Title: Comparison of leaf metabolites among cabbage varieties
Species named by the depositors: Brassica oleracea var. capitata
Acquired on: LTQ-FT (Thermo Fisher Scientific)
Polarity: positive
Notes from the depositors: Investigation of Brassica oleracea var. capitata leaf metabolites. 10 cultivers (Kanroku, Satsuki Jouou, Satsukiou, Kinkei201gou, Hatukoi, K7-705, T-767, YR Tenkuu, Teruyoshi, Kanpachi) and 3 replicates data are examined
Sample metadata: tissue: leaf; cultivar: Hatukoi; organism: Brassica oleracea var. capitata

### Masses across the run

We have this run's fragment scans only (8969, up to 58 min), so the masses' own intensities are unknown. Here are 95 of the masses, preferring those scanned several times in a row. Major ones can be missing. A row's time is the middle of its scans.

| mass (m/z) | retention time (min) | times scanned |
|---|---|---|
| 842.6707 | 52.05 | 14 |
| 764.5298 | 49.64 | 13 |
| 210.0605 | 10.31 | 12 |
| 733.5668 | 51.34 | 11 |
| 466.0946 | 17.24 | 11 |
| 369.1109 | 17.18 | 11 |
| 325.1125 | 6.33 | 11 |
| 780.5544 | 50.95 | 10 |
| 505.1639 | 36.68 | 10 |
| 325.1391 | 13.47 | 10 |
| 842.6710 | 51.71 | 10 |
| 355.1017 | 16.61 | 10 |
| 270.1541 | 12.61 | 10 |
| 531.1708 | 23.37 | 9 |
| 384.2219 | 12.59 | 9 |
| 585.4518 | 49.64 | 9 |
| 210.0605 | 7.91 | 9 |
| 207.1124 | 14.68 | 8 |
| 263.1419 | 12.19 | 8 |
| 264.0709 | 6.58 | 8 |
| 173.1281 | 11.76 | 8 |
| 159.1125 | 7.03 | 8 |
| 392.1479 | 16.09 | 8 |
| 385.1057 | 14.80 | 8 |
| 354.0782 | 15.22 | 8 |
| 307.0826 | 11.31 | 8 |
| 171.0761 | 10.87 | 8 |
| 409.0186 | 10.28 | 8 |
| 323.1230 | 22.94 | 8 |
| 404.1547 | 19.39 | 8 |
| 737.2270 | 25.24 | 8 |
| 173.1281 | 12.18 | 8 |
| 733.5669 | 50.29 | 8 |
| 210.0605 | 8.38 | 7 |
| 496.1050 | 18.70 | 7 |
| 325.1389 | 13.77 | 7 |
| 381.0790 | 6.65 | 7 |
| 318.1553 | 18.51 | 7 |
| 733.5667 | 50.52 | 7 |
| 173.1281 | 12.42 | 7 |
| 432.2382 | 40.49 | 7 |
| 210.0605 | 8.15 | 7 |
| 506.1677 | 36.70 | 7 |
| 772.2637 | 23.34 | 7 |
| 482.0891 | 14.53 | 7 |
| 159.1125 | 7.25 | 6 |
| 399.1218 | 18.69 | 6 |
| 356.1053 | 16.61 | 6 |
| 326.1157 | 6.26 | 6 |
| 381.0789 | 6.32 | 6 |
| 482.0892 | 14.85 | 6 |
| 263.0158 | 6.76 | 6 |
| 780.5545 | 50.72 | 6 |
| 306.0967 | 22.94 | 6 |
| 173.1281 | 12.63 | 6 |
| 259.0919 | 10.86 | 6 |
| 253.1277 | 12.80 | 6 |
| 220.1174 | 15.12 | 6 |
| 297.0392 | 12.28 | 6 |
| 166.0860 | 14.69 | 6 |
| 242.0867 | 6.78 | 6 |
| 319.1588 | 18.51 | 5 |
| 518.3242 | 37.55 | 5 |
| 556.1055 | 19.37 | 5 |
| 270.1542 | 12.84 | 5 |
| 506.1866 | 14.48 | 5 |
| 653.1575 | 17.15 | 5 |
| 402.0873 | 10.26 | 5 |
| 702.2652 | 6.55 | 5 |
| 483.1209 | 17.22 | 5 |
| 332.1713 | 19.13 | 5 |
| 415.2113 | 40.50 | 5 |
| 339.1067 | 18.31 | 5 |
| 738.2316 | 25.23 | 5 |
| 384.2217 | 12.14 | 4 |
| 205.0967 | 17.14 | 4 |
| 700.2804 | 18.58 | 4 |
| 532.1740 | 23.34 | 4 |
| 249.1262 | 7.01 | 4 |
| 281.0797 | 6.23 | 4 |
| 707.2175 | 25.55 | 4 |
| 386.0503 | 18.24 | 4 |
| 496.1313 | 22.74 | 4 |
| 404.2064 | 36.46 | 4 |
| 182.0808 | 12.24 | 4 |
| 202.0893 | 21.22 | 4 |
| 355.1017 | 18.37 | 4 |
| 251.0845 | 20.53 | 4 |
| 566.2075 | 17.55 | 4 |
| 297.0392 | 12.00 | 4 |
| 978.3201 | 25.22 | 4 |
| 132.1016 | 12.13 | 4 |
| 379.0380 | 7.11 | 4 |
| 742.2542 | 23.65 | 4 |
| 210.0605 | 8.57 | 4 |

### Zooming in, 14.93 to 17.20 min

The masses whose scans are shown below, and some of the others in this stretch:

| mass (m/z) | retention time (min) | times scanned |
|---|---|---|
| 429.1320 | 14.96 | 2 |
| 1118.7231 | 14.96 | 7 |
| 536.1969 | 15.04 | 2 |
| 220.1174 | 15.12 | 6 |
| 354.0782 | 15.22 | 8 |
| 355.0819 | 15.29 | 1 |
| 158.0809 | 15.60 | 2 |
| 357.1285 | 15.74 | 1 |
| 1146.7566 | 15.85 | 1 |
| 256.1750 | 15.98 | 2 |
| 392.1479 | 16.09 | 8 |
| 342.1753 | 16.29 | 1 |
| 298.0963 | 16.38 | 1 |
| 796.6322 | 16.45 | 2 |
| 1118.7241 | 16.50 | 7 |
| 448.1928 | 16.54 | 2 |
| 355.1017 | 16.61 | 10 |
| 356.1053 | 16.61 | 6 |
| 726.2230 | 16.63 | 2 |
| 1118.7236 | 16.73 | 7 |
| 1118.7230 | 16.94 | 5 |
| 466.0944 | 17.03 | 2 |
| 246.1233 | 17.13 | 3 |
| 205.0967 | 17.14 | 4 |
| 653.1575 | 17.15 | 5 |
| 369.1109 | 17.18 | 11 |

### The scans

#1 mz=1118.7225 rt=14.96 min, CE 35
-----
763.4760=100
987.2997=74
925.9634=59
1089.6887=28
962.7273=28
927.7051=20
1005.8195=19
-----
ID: Ion formula probably C60H96N9O11+. Another ion of the same compound would help confirm this.

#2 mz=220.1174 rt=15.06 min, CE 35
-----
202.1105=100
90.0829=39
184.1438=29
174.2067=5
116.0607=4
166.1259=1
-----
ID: The ion is C9H18NO5+. A better scan would help confirm this.

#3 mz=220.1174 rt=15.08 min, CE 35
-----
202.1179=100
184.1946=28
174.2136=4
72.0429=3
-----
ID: The ion is C9H18NO5+. A better scan would help confirm this. Much of the strong signal is not assigned to this ion.

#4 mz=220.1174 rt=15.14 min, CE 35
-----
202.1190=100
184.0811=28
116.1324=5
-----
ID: The ion is C9H18NO5+. A better scan would help confirm this. Much of the strong signal is not assigned to this ion.

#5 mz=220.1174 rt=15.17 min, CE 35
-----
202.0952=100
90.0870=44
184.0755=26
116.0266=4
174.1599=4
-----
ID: The ion is C9H18NO5+. A better scan would help confirm this. Much of the strong signal is not assigned to this ion.

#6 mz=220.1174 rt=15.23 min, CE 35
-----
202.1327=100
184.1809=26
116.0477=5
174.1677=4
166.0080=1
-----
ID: The ion is C9H18NO5+. A better scan would help confirm this. Much of the strong signal is not assigned to this ion.

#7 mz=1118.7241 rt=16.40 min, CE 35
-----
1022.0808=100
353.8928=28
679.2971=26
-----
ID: Ion formula probably C60H96N9O11+. Another ion of the same compound would help confirm this. Much of the strong signal is not assigned to this ion.

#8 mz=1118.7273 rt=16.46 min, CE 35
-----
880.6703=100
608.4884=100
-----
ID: Ion formula probably C60H96N9O11+. Another ion of the same compound would help confirm this.

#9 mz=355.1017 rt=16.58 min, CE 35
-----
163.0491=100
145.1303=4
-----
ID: The ion is C16H19O9+. A better scan would help confirm this. Much of the strong signal is not assigned to this ion.

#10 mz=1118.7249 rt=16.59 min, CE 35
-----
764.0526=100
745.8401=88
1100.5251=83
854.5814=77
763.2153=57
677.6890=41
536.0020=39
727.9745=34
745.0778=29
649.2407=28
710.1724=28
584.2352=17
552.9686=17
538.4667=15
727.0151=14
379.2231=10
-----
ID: Ion formula probably C60H96N9O11+. Another ion of the same compound would help confirm this. Much of the strong signal is not assigned to this ion.

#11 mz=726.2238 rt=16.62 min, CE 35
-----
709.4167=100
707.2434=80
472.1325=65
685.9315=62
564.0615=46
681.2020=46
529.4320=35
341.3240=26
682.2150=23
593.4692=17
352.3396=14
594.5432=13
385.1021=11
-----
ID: Ion formula probably C32H40NO18+. Another ion of the same compound would help confirm this. Much of the strong signal is not assigned to this ion.

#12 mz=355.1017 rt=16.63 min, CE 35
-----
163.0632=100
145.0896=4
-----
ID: The ion is C16H19O9+. A better scan would help confirm this. Much of the strong signal is not assigned to this ion.

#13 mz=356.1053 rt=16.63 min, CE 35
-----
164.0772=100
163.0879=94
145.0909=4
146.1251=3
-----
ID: The ion is C16H19O9+. The selected precursor is its M+1 isotope peak.

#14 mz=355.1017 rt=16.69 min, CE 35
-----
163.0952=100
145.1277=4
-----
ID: The ion is C16H19O9+. A better scan would help confirm this.

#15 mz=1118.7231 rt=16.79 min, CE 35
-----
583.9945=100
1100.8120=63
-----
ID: Ion formula probably C60H96N9O11+. Another ion of the same compound would help confirm this. Much of the strong signal is not assigned to this ion.

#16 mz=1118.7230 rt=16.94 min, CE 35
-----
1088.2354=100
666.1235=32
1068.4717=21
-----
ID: Ion formula probably C60H96N9O11+. Another ion of the same compound would help confirm this. Much of the strong signal is not assigned to this ion.

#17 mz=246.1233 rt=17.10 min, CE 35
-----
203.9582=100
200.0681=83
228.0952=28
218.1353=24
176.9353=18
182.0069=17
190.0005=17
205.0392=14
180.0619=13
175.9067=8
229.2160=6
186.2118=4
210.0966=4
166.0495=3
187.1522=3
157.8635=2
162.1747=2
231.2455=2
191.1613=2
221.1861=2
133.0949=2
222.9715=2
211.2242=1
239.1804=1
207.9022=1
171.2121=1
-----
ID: Ion formula probably C13H16N3O2+. A better scan would help confirm this. Much of the strong signal is not assigned to this ion.

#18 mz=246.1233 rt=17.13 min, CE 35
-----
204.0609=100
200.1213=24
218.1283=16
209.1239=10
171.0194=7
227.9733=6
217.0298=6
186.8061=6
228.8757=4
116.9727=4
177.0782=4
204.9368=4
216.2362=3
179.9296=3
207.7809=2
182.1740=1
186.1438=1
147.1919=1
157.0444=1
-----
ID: Ion formula probably C13H16N3O2+. A better scan would help confirm this. Much of the strong signal is not assigned to this ion.

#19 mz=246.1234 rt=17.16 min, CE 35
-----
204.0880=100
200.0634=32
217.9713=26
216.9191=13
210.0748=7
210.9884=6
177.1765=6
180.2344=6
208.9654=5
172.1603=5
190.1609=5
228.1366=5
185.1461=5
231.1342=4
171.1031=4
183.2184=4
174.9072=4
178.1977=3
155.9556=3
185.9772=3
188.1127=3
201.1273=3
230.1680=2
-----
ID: [M+H]+ of C13H15N3O2; best candidate, uncertain: 4-Acetamidoantipyrine, CC(=O)Nc1c(C)n(C)n(-c2ccccc2)c1=O. A better scan would help confirm this.
Structure candidates for C13H15N3O2 [M+H]+, most likely first:
  57% 4-Acetamidoantipyrine, CC(=O)Nc1c(C)n(C)n(-c2ccccc2)c1=O
  8% CC(=O)Nc1ccc(C2=NNC(=O)CC2C)cc1
  35% something else

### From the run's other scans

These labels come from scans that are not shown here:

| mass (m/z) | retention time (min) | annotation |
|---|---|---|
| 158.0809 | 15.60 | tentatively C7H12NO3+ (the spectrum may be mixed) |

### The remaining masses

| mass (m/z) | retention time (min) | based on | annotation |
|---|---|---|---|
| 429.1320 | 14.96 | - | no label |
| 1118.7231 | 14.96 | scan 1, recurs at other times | tentatively C60H96N9O11+ (perhaps background, or a peak's tail) |
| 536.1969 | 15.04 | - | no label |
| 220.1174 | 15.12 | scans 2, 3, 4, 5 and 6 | probably C9H18NO5+ |
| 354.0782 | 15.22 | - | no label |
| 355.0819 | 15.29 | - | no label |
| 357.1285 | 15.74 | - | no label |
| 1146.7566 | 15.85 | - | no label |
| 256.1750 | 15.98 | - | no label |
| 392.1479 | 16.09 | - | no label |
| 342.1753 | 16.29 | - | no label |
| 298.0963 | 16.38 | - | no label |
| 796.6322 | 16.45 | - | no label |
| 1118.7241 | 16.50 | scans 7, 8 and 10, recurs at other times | tentatively C60H96N9O11+ (the spectrum may be mixed) (perhaps background, or a peak's tail) |
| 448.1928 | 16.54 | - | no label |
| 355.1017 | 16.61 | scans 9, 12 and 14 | probably C16H19O9+ (the spectrum may be mixed) |
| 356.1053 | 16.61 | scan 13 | perhaps an isotope peak of C16H19O9+ |
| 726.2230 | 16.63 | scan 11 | tentatively C32H40NO18+ (the spectrum may be mixed) |
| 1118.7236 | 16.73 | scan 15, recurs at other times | tentatively C60H96N9O11+ (the spectrum may be mixed) (perhaps background, or a peak's tail) |
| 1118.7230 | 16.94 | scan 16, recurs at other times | tentatively C60H96N9O11+ (the spectrum may be mixed) (perhaps background, or a peak's tail) |
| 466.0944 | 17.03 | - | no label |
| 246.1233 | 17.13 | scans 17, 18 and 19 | tentatively 4-Acetamidoantipyrine, C13H15N3O2 [M+H]+ |
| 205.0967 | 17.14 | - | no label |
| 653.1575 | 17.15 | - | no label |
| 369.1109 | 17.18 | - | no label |